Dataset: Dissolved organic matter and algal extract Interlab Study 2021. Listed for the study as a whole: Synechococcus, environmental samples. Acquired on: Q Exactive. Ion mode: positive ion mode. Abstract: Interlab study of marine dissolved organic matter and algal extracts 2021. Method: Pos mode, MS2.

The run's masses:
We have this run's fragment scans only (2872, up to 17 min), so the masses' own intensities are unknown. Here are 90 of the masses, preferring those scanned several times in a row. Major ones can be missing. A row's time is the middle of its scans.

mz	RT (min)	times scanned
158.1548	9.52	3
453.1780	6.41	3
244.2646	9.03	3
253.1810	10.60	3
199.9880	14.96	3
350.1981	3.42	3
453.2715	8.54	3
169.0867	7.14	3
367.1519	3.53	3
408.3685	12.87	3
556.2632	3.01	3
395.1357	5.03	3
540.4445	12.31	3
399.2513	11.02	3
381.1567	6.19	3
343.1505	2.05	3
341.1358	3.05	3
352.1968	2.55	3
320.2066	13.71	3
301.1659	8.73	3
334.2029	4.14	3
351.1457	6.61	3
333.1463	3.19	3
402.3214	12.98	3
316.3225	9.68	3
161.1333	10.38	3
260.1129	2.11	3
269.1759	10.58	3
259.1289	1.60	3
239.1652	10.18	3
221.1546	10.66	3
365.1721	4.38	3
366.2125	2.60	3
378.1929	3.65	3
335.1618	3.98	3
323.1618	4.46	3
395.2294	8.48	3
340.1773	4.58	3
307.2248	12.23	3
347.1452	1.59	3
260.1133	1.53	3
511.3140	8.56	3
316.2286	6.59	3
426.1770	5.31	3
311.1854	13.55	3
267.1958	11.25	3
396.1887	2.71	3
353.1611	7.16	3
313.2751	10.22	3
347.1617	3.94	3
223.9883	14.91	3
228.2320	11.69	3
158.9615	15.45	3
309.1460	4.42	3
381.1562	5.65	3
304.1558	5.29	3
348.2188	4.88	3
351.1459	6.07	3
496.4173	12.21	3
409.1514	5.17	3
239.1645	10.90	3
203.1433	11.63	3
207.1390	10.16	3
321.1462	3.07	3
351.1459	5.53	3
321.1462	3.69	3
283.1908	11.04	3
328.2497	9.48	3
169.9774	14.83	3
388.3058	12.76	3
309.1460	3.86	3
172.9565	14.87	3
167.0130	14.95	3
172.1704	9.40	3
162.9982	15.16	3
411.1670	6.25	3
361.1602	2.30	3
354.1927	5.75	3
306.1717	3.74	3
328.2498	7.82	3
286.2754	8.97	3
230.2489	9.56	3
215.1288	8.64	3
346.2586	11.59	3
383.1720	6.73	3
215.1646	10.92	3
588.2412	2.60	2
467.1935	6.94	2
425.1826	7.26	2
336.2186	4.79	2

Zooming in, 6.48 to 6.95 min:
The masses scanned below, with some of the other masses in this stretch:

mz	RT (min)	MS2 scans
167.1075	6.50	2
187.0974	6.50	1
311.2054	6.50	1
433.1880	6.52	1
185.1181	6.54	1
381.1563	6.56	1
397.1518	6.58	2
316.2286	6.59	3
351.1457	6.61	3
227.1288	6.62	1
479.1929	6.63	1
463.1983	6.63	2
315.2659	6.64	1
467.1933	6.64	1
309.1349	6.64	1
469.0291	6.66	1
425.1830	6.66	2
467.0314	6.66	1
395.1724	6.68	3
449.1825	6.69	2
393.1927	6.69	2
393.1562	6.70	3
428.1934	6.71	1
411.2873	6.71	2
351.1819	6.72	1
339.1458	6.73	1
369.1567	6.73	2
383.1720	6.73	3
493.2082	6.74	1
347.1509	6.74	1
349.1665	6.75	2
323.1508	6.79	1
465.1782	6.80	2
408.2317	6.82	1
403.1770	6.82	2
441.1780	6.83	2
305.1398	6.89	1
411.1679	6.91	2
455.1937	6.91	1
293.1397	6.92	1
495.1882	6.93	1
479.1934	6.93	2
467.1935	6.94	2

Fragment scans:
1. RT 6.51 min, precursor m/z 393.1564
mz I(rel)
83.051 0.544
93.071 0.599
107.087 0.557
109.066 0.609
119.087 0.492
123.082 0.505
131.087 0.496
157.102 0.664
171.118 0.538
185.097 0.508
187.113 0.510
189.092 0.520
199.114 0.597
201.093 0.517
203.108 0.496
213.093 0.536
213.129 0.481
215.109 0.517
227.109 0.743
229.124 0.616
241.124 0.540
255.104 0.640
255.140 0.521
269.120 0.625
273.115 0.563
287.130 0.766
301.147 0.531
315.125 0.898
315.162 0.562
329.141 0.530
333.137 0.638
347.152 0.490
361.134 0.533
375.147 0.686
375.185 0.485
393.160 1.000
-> Ion C20H25O8+, likely [M+H]+ of C20H24O8; structure open.
Annotated peaks: 393.160 C20H25O8+ (precursor); 375.147 C20H23O7+ (H2O lost); 347.152 C19H23O6+ (CH2O2 lost); 333.137 C18H21O6+ (C2H4O2 lost); 329.141 C19H21O5+ (CH2O2 + H2O lost); 315.162 C19H23O4+ (CH2O4 lost); 315.125 C18H19O5+ (C2H6O3 lost); 301.147 C18H21O4+ (C2H4O4 lost); 287.130 C17H19O4+; 273.115 C16H17O4+; 269.120 C17H17O3+; 255.140 C17H19O2+; 255.104 C16H15O3+; 241.124 C16H17O2+; 229.124 C15H17O2+; 227.109 C15H15O2+; 215.109 C14H15O2+; 213.129 C15H17O+; 213.093 C14H13O2+; 203.108 C13H15O2+; 201.093 C13H13O2+; 199.114 C14H15O+; 189.092 C12H13O2+; 187.113 C13H15O+; 185.097 C13H13O+; 171.118 C13H15+; 157.102 C12H13+; 131.087 C10H11+; 119.087 C9H11+; 109.066 C7H9O+; 107.087 C8H11+; 93.071 C7H9+; 83.051 C5H7O+

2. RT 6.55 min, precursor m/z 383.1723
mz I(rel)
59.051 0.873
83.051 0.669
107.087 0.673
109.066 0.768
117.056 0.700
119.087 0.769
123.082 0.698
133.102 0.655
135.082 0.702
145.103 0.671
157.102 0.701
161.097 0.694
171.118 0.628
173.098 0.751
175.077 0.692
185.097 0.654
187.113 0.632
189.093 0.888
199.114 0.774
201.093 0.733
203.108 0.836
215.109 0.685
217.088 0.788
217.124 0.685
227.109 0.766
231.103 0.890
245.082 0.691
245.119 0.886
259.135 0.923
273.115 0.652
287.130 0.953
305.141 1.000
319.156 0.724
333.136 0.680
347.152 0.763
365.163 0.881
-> Ion C19H27O8+, likely [M+H]+ of C19H26O8; structure open.
Annotated peaks: 365.163 C19H25O7+ (H2O lost); 347.152 C19H23O6+ (2 H2O lost); 333.136 C18H21O6+; 319.156 C18H23O5+ (CH2O2 + H2O lost); 305.141 C17H21O5+ (C2H6O3 lost); 287.130 C17H19O4+; 273.115 C16H17O4+; 259.135 C16H19O3+; 245.119 C15H17O3+; 231.103 C14H15O3+; 217.124 C14H17O2+; 217.088 C13H13O3+; 215.109 C14H15O2+; 203.108 C13H15O2+; 201.093 C13H13O2+; 199.114 C14H15O+; 189.093 C12H13O2+; 187.113 C13H15O+; 185.097 C13H13O+; 175.077 C11H11O2+; 173.098 C12H13O+; 171.118 C13H15+; 161.097 C11H13O+; 157.102 C12H13+; 119.087 C9H11+; 117.056 C5H9O3+; 109.066 C7H9O+; 107.087 C8H11+; 83.051 C5H7O+; 59.051 C3H7O+

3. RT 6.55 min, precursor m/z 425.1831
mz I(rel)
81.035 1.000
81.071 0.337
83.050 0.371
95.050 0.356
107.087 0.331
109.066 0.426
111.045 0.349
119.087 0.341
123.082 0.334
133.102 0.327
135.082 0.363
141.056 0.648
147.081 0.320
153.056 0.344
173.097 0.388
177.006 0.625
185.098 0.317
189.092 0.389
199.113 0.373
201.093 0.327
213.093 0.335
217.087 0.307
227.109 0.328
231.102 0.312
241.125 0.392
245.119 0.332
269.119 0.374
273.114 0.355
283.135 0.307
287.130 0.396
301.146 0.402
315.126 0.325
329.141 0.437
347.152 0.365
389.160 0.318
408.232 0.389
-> Ion C21H29O9+, likely [M+H]+ of C21H28O9; structure open.
Annotated peaks: 347.152 C19H23O6+ (C2H6O3 lost); 329.141 C19H21O5+; 315.126 C18H19O5+; 301.146 C18H21O4+; 287.130 C17H19O4+; 283.135 C18H19O3+; 273.114 C16H17O4+; 245.119 C15H17O3+; 241.125 C16H17O2+; 227.109 C15H15O2+; 217.087 C13H13O3+; 213.093 C14H13O2+; 201.093 C13H13O2+; 199.113 C14H15O+; 189.092 C12H13O2+; 185.098 C13H13O+; 173.097 C12H13O+; 153.056 C8H9O3+; 147.081 C10H11O+; 141.056 C7H9O3+; 119.087 C9H11+; 111.045 C6H7O2+; 109.066 C7H9O+; 107.087 C8H11+; 95.050 C6H7O+; 83.050 C5H7O+; 81.071 C6H9+; 81.035 C5H5O+

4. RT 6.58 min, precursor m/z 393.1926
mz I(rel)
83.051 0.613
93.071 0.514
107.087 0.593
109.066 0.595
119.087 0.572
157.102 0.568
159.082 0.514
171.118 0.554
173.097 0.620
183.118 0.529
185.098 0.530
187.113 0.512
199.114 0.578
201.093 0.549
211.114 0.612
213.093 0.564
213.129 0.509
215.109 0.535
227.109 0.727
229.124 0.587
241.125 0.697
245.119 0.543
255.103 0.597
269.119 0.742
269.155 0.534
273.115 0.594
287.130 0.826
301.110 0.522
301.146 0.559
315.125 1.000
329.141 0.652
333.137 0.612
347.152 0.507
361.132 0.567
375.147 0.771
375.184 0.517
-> Ion C21H29O7+, likely [M+H]+ of C21H28O7; structure open.
Annotated peaks: 375.184 C21H27O6+ (H2O lost); 347.152 C19H23O6+ (C2H6O lost); 333.137 C18H21O6+ (C3H8O lost); 329.141 C19H21O5+; 315.125 C18H19O5+; 301.146 C18H21O4+ (C3H8O3 lost); 287.130 C17H19O4+; 273.115 C16H17O4+; 269.155 C18H21O2+; 245.119 C15H17O3+; 241.125 C16H17O2+; 229.124 C15H17O2+; 227.109 C15H15O2+; 215.109 C14H15O2+; 213.129 C15H17O+; 213.093 C14H13O2+; 211.114 C15H15O+; 201.093 C13H13O2+; 199.114 C14H15O+; 187.113 C13H15O+; 185.098 C13H13O+; 183.118 C14H15+; 173.097 C12H13O+; 171.118 C13H15+; 159.082 C11H11O+; 157.102 C12H13+; 119.087 C9H11+; 109.066 C7H9O+; 107.087 C8H11+; 93.071 C7H9+; 83.051 C5H7O+

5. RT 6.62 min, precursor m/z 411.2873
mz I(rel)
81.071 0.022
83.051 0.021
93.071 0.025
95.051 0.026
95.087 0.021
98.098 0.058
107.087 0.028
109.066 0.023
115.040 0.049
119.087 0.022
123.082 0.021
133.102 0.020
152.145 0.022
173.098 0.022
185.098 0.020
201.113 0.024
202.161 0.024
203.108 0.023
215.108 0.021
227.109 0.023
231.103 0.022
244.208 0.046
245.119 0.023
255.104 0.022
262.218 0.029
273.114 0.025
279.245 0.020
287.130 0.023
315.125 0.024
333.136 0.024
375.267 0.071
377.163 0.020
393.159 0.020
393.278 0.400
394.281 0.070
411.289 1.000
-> Best ion formula, uncertain: C22H39N2O5+.
Annotated peaks: 411.289 C22H39N2O5+ (precursor); 393.278 C22H37N2O4+ (H2O lost); 375.267 C22H35N2O3+ (2 H2O lost); 279.245 C17H31N2O+; 262.218 C17H28NO+; 244.208 C17H26N+; 215.108 C14H15O2+; 203.108 C13H15O2+; 202.161 C14H20N+; 201.113 C10H17O4+; 185.098 C13H13O+; 173.098 C12H13O+; 152.145 C10H18N+; 119.087 C9H11+; 115.040 C5H7O3+; 109.066 C7H9O+; 107.087 C8H11+; 98.098 C6H12N+; 95.087 C7H11+; 95.051 C6H7O+; 93.071 C7H9+; 83.051 C5H7O+; 81.071 C6H9+

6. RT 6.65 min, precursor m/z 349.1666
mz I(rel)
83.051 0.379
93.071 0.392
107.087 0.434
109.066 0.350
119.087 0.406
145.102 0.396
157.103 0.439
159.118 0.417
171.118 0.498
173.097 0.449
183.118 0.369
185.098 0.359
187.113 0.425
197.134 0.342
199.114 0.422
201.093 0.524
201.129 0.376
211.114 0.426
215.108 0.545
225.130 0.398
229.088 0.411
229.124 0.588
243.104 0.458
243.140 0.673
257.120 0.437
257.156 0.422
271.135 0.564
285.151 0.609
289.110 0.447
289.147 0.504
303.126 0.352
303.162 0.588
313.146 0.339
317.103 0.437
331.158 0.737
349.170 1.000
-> Ion formula C19H25O6+; adduct and structure open.
Annotated peaks: 349.170 C19H25O6+ (precursor); 331.158 C19H23O5+ (H2O lost); 313.146 C19H21O4+ (2 H2O lost); 303.162 C18H23O4+ (CH2O2 lost); 303.126 C17H19O5+ (C2H6O lost); 289.147 C17H21O4+ (C2H4O2 lost); 289.110 C16H17O5+ (C3H8O lost); 285.151 C18H21O3+ (CH2O2 + H2O lost); 271.135 C17H19O3+ (C2H6O3 lost); 257.156 C17H21O2+ (C2H4O4 lost); 257.120 C16H17O3+ (C3H8O3 lost); 243.140 C16H19O2+; 243.104 C15H15O3+; 229.124 C15H17O2+; 229.088 C14H13O3+; 225.130 C16H17O+; 215.108 C14H15O2+; 211.114 C15H15O+; 201.129 C14H17O+; 201.093 C13H13O2+; 199.114 C14H15O+; 197.134 C15H17+; 187.113 C13H15O+; 185.098 C13H13O+; 183.118 C14H15+; 173.097 C12H13O+; 171.118 C13H15+; 159.118 C12H15+; 157.103 C12H13+; 119.087 C9H11+; 109.066 C7H9O+; 107.087 C8H11+; 93.071 C7H9+; 83.051 C5H7O+

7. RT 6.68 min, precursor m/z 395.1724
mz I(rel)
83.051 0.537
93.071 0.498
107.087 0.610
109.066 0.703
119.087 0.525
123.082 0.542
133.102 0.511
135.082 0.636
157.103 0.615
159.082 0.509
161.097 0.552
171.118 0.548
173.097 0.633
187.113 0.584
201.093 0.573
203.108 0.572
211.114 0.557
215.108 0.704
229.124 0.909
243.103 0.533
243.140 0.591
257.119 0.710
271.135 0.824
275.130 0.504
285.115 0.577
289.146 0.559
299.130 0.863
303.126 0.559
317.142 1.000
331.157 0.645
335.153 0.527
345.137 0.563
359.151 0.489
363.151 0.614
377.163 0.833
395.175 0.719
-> Ion C20H27O8+, likely [M+H]+ of C20H26O8; structure open.
Annotated peaks: 395.175 C20H27O8+ (precursor); 377.163 C20H25O7+ (H2O lost); 359.151 C20H23O6+ (2 H2O lost); 345.137 C19H21O6+; 331.157 C19H23O5+ (CH2O2 + H2O lost); 317.142 C18H21O5+ (C2H6O3 lost); 303.126 C17H19O5+ (C3H8O3 lost); 299.130 C18H19O4+; 289.146 C17H21O4+; 285.115 C17H17O4+; 275.130 C16H19O4+; 271.135 C17H19O3+; 257.119 C16H17O3+; 243.140 C16H19O2+; 243.103 C15H15O3+; 229.124 C15H17O2+; 215.108 C14H15O2+; 211.114 C15H15O+; 203.108 C13H15O2+; 201.093 C13H13O2+; 187.113 C13H15O+; 173.097 C12H13O+; 171.118 C13H15+; 161.097 C11H13O+; 159.082 C11H11O+; 157.103 C12H13+; 119.087 C9H11+; 109.066 C7H9O+; 107.087 C8H11+; 93.071 C7H9+; 83.051 C5H7O+

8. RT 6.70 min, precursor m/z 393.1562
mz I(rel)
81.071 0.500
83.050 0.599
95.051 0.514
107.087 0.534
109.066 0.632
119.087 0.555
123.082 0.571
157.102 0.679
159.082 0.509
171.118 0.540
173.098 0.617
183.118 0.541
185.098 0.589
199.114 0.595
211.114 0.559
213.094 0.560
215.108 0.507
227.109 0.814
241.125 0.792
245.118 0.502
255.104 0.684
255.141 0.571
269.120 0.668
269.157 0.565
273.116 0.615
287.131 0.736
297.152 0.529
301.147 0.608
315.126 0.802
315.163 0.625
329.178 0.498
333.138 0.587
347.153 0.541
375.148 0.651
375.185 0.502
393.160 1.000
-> Ion formula C20H25O8+; adduct and structure open.
Annotated peaks: 393.160 C20H25O8+ (precursor); 375.148 C20H23O7+ (H2O lost); 347.153 C19H23O6+ (CH2O2 lost); 315.163 C19H23O4+ (CH2O4 lost); 315.126 C18H19O5+ (C2H6O3 lost); 301.147 C18H21O4+ (C2H4O4 lost); 297.152 C19H21O3+ (CH4O5 lost); 287.131 C17H19O4+; 273.116 C16H17O4+; 269.157 C18H21O2+; 269.120 C17H17O3+; 255.141 C17H19O2+; 255.104 C16H15O3+; 241.125 C16H17O2+; 227.109 C15H15O2+; 215.108 C14H15O2+; 213.094 C14H13O2+; 211.114 C15H15O+; 199.114 C14H15O+; 185.098 C13H13O+; 183.118 C14H15+; 173.098 C12H13O+; 171.118 C13H15+; 159.082 C11H11O+; 157.102 C12H13+; 119.087 C9H11+; 109.066 C7H9O+; 107.087 C8H11+; 95.051 C6H7O+; 83.050 C5H7O+; 81.071 C6H9+

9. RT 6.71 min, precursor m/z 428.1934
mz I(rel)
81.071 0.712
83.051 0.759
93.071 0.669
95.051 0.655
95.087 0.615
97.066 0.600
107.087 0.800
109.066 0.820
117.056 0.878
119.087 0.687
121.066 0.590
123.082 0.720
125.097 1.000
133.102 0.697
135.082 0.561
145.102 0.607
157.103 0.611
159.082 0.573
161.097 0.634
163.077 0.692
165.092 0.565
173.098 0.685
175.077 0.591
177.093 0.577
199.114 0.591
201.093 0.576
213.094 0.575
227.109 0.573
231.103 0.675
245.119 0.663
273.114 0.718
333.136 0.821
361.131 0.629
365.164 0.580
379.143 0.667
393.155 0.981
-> Probably not a sample metabolite as such: calcium adduct ion, CaC14H34N3O9+.

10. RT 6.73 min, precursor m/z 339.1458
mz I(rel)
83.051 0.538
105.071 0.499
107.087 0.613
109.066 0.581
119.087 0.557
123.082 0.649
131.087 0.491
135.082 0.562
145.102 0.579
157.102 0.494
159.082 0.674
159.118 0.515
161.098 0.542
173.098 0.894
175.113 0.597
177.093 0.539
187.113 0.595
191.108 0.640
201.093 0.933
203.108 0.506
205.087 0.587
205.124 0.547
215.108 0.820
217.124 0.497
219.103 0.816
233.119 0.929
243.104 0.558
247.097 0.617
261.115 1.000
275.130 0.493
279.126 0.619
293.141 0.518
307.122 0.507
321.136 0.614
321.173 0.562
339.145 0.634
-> Ion formula C17H23O7+; adduct and structure open.
Annotated peaks: 339.145 C17H23O7+ (precursor); 321.136 C17H21O6+ (H2O lost); 293.141 C16H21O5+ (CH2O2 lost); 279.126 C15H19O5+ (C2H4O2 lost); 275.130 C16H19O4+ (CH2O2 + H2O lost); 261.115 C15H17O4+ (C2H6O3 lost); 243.104 C15H15O3+; 233.119 C14H17O3+; 219.103 C13H15O3+; 217.124 C14H17O2+; 215.108 C14H15O2+; 205.124 C13H17O2+; 205.087 C12H13O3+; 203.108 C13H15O2+; 201.093 C13H13O2+; 191.108 C12H15O2+; 187.113 C13H15O+; 177.093 C11H13O2+; 175.113 C12H15O+; 173.098 C12H13O+; 161.098 C11H13O+; 159.118 C12H15+; 159.082 C11H11O+; 157.102 C12H13+; 131.087 C10H11+; 119.087 C9H11+; 109.066 C7H9O+; 107.087 C8H11+; 105.071 C8H9+; 83.051 C5H7O+

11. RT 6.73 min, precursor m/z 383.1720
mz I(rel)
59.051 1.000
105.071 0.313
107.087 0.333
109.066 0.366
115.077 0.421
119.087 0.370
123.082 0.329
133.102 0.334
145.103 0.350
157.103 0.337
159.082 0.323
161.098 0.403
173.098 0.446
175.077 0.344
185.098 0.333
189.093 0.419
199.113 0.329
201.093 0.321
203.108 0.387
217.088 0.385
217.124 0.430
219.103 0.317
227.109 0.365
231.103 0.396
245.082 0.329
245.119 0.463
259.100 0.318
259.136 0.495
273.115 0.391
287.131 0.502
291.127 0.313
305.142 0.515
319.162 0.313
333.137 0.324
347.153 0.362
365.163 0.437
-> Ion C19H27O8+, likely [M+H]+ of C19H26O8; structure open.
Annotated peaks: 365.163 C19H25O7+ (H2O lost); 347.153 C19H23O6+ (2 H2O lost); 333.137 C18H21O6+; 305.142 C17H21O5+ (C2H6O3 lost); 287.131 C17H19O4+; 273.115 C16H17O4+; 259.136 C16H19O3+; 245.119 C15H17O3+; 231.103 C14H15O3+; 219.103 C13H15O3+; 217.124 C14H17O2+; 217.088 C13H13O3+; 203.108 C13H15O2+; 201.093 C13H13O2+; 199.113 C14H15O+; 189.093 C12H13O2+; 185.098 C13H13O+; 175.077 C11H11O2+; 173.098 C12H13O+; 161.098 C11H13O+; 159.082 C11H11O+; 157.103 C12H13+; 119.087 C9H11+; 115.077 C6H11O2+; 109.066 C7H9O+; 107.087 C8H11+; 105.071 C8H9+; 59.051 C3H7O+

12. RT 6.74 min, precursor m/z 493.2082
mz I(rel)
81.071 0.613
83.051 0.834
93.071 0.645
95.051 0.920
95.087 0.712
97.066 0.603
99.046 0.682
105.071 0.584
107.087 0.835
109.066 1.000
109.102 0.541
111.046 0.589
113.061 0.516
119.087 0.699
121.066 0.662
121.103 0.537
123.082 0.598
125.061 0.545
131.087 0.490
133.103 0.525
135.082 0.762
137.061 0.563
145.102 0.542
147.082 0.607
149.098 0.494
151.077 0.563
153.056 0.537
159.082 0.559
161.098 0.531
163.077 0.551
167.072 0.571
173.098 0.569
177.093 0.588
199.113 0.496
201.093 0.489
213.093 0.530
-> Ion formula C25H33O10+; adduct and structure open.
Annotated peaks: 213.093 C14H13O2+; 201.093 C13H13O2+; 199.113 C14H15O+; 177.093 C11H13O2+; 173.098 C12H13O+; 167.072 C9H11O3+; 163.077 C10H11O2+; 161.098 C11H13O+; 159.082 C11H11O+; 153.056 C8H9O3+; 151.077 C9H11O2+; 149.098 C10H13O+; 147.082 C10H11O+; 137.061 C8H9O2+; 131.087 C10H11+; 125.061 C7H9O2+; 121.066 C8H9O+; 119.087 C9H11+; 113.061 C6H9O2+; 111.046 C6H7O2+; 109.102 C8H13+; 109.066 C7H9O+; 107.087 C8H11+; 105.071 C8H9+; 99.046 C5H7O2+; 97.066 C6H9O+; 95.087 C7H11+; 95.051 C6H7O+; 93.071 C7H9+; 83.051 C5H7O+; 81.071 C6H9+

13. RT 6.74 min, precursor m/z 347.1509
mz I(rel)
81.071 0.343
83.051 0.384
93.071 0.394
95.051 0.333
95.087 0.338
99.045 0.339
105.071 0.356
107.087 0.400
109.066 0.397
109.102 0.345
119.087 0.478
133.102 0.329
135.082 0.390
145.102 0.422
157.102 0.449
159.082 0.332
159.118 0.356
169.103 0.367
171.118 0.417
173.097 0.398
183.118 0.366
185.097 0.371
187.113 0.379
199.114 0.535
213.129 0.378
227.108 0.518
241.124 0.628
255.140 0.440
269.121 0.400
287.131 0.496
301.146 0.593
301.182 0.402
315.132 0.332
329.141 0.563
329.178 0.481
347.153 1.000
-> Ion formula C19H23O6+; adduct and structure open. Possibly formed in the source.
Annotated peaks: 347.153 C19H23O6+ (precursor); 329.141 C19H21O5+ (H2O lost); 301.146 C18H21O4+ (CH2O2 lost); 269.121 C17H17O3+ (C2H6O3 lost); 255.140 C17H19O2+ (C2H4O4 lost); 241.124 C16H17O2+; 227.108 C15H15O2+; 213.129 C15H17O+; 199.114 C14H15O+; 187.113 C13H15O+; 185.097 C13H13O+; 183.118 C14H15+; 173.097 C12H13O+; 171.118 C13H15+; 169.103 C13H13+; 159.118 C12H15+; 159.082 C11H11O+; 157.102 C12H13+; 119.087 C9H11+; 109.102 C8H13+; 109.066 C7H9O+; 107.087 C8H11+; 105.071 C8H9+; 99.045 C5H7O2+; 95.087 C7H11+; 95.051 C6H7O+; 93.071 C7H9+; 83.051 C5H7O+; 81.071 C6H9+

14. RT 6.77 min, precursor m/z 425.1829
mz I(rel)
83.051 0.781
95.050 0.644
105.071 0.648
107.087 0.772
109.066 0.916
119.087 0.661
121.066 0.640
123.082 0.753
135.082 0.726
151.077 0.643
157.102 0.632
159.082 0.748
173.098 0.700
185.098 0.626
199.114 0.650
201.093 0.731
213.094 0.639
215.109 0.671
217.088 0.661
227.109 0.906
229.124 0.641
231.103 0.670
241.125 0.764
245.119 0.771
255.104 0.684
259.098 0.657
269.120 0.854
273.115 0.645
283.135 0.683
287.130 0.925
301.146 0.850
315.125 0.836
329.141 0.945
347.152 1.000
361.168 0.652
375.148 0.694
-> Ion formula C21H29O9+; adduct and structure open.
Annotated peaks: 375.148 C20H23O7+; 361.168 C20H25O6+ (CH2O2 + H2O lost); 347.152 C19H23O6+ (C2H6O3 lost); 329.141 C19H21O5+; 315.125 C18H19O5+; 301.146 C18H21O4+; 287.130 C17H19O4+; 283.135 C18H19O3+; 273.115 C16H17O4+; 259.098 C15H15O4+; 245.119 C15H17O3+; 241.125 C16H17O2+; 231.103 C14H15O3+; 229.124 C15H17O2+; 227.109 C15H15O2+; 217.088 C13H13O3+; 215.109 C14H15O2+; 213.094 C14H13O2+; 201.093 C13H13O2+; 199.114 C14H15O+; 185.098 C13H13O+; 173.098 C12H13O+; 159.082 C11H11O+; 157.102 C12H13+; 151.077 C9H11O2+; 121.066 C8H9O+; 119.087 C9H11+; 109.066 C7H9O+; 107.087 C8H11+; 105.071 C8H9+; 95.050 C6H7O+; 83.051 C5H7O+

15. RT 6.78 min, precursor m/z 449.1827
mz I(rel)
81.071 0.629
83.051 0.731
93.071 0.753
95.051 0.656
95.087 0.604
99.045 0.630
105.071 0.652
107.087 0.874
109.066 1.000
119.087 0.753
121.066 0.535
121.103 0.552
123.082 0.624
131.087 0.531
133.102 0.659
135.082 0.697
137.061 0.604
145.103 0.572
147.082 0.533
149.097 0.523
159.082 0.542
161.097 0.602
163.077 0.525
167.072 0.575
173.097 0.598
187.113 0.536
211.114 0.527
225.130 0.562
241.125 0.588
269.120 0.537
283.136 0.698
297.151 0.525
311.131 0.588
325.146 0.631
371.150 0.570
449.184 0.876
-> Ion C23H29O9+, likely [M+H]+ of C23H28O9; structure open.
Annotated peaks: 449.184 C23H29O9+ (precursor); 325.146 C20H21O4+; 311.131 C19H19O4+; 297.151 C19H21O3+; 283.136 C18H19O3+; 269.120 C17H17O3+; 241.125 C16H17O2+; 225.130 C16H17O+; 211.114 C15H15O+; 187.113 C13H15O+; 173.097 C12H13O+; 167.072 C9H11O3+; 163.077 C10H11O2+; 161.097 C11H13O+; 159.082 C11H11O+; 149.097 C10H13O+; 147.082 C10H11O+; 137.061 C8H9O2+; 131.087 C10H11+; 121.066 C8H9O+; 119.087 C9H11+; 109.066 C7H9O+; 107.087 C8H11+; 105.071 C8H9+; 99.045 C5H7O2+; 95.087 C7H11+; 95.051 C6H7O+; 93.071 C7H9+; 83.051 C5H7O+; 81.071 C6H9+

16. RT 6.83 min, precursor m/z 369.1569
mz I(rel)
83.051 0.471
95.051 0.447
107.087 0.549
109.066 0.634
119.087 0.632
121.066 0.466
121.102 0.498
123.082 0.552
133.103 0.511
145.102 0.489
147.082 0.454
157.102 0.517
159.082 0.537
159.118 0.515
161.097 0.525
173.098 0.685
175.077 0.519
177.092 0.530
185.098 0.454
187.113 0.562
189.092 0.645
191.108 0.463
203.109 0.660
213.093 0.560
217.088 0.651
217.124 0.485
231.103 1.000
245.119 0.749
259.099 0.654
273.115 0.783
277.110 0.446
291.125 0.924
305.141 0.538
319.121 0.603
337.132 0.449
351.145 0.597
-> Ion C18H25O8+, likely [M+H]+ of C18H24O8; structure open.
Annotated peaks: 337.132 C17H21O7+ (CH4O lost); 319.121 C17H19O6+; 305.141 C17H21O5+ (CH2O2 + H2O lost); 291.125 C16H19O5+ (C2H6O3 lost); 277.110 C15H17O5+ (C3H8O3 lost); 273.115 C16H17O4+; 259.099 C15H15O4+; 245.119 C15H17O3+; 231.103 C14H15O3+; 217.124 C14H17O2+; 217.088 C13H13O3+; 203.109 C13H15O2+; 191.108 C12H15O2+; 189.092 C12H13O2+; 187.113 C13H15O+; 185.098 C13H13O+; 177.092 C11H13O2+; 175.077 C11H11O2+; 173.098 C12H13O+; 161.097 C11H13O+; 159.118 C12H15+; 159.082 C11H11O+; 157.102 C12H13+; 147.082 C10H11O+; 121.066 C8H9O+; 119.087 C9H11+; 109.066 C7H9O+; 107.087 C8H11+; 95.051 C6H7O+; 83.051 C5H7O+

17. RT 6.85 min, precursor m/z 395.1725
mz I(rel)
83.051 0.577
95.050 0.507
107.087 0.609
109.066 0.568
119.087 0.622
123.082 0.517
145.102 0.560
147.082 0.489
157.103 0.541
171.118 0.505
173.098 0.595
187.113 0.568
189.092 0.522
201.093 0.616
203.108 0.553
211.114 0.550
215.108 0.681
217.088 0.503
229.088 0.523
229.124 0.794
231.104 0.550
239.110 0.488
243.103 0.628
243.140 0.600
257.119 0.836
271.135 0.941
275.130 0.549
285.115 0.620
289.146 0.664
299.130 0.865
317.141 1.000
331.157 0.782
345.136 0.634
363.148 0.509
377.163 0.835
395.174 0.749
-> Ion C20H27O8+, likely [M+H]+ of C20H26O8; structure open.
Annotated peaks: 395.174 C20H27O8+ (precursor); 377.163 C20H25O7+ (H2O lost); 363.148 C19H23O7+ (CH4O lost); 345.136 C19H21O6+; 331.157 C19H23O5+ (CH2O2 + H2O lost); 317.141 C18H21O5+ (C2H6O3 lost); 299.130 C18H19O4+; 289.146 C17H21O4+; 285.115 C17H17O4+; 275.130 C16H19O4+; 271.135 C17H19O3+; 257.119 C16H17O3+; 243.140 C16H19O2+; 243.103 C15H15O3+; 231.104 C14H15O3+; 229.124 C15H17O2+; 229.088 C14H13O3+; 217.088 C13H13O3+; 215.108 C14H15O2+; 211.114 C15H15O+; 203.108 C13H15O2+; 201.093 C13H13O2+; 189.092 C12H13O2+; 187.113 C13H15O+; 173.098 C12H13O+; 171.118 C13H15+; 157.103 C12H13+; 147.082 C10H11O+; 119.087 C9H11+; 109.066 C7H9O+; 107.087 C8H11+; 95.050 C6H7O+; 83.051 C5H7O+

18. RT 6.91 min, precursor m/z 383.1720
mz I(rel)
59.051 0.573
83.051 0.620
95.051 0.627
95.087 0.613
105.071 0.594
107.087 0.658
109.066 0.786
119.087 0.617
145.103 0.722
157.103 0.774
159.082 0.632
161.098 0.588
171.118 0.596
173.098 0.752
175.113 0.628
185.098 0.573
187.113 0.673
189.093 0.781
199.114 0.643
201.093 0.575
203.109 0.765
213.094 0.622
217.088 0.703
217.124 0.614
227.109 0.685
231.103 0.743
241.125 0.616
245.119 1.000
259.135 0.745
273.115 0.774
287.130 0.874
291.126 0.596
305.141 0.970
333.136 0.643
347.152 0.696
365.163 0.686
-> Ion C19H27O8+, likely [M+H]+ of C19H26O8; structure open.
Annotated peaks: 365.163 C19H25O7+ (H2O lost); 347.152 C19H23O6+ (2 H2O lost); 333.136 C18H21O6+; 305.141 C17H21O5+ (C2H6O3 lost); 291.126 C16H19O5+ (C3H8O3 lost); 287.130 C17H19O4+; 273.115 C16H17O4+; 259.135 C16H19O3+; 245.119 C15H17O3+; 241.125 C16H17O2+; 231.103 C14H15O3+; 217.124 C14H17O2+; 217.088 C13H13O3+; 203.109 C13H15O2+; 201.093 C13H13O2+; 199.114 C14H15O+; 189.093 C12H13O2+; 187.113 C13H15O+; 185.098 C13H13O+; 175.113 C12H15O+; 173.098 C12H13O+; 171.118 C13H15+; 161.098 C11H13O+; 159.082 C11H11O+; 157.103 C12H13+; 119.087 C9H11+; 109.066 C7H9O+; 107.087 C8H11+; 105.071 C8H9+; 95.087 C7H11+; 95.051 C6H7O+; 83.051 C5H7O+; 59.051 C3H7O+

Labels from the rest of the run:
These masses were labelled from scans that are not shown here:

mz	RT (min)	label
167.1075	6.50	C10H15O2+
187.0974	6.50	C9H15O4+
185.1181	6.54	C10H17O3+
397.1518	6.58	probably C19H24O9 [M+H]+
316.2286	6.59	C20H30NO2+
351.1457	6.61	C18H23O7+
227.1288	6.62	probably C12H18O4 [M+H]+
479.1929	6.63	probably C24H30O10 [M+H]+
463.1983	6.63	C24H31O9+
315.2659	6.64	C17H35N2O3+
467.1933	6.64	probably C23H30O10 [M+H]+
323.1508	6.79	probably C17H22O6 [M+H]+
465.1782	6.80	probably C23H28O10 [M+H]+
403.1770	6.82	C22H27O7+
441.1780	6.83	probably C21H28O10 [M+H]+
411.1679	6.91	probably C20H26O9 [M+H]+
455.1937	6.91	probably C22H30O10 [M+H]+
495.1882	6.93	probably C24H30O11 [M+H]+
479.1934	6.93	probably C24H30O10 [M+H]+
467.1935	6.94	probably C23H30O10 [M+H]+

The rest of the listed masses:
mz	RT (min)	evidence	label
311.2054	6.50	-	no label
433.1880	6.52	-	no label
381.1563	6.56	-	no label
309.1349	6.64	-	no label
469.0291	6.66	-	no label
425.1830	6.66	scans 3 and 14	probably C21H28O9 [M+H]+
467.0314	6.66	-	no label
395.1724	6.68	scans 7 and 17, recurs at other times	probably C20H26O8 [M+H]+ (perhaps background, or a peak's tail)
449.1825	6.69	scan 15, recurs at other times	probably C23H28O9 [M+H]+ (perhaps background, or a peak's tail)
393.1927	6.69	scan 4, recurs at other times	probably C21H28O7 [M+H]+ (perhaps background, or a peak's tail)
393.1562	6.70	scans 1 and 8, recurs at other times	probably C20H24O8 [M+H]+ (perhaps background, or a peak's tail)
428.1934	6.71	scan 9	probably a calcium adduct ion
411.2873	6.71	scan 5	tentatively C22H39N2O5+
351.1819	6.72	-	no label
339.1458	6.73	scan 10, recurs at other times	C17H23O7+ (perhaps background, or a peak's tail)
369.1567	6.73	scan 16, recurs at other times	probably C18H24O8 [M+H]+ (perhaps background, or a peak's tail)
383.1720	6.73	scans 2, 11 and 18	probably C19H26O8 [M+H]+
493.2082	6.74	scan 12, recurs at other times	C25H33O10+ (perhaps background, or a peak's tail)
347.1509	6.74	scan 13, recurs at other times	C19H23O6+ (perhaps background, or a peak's tail)
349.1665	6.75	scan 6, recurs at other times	C19H25O6+ (perhaps background, or a peak's tail)
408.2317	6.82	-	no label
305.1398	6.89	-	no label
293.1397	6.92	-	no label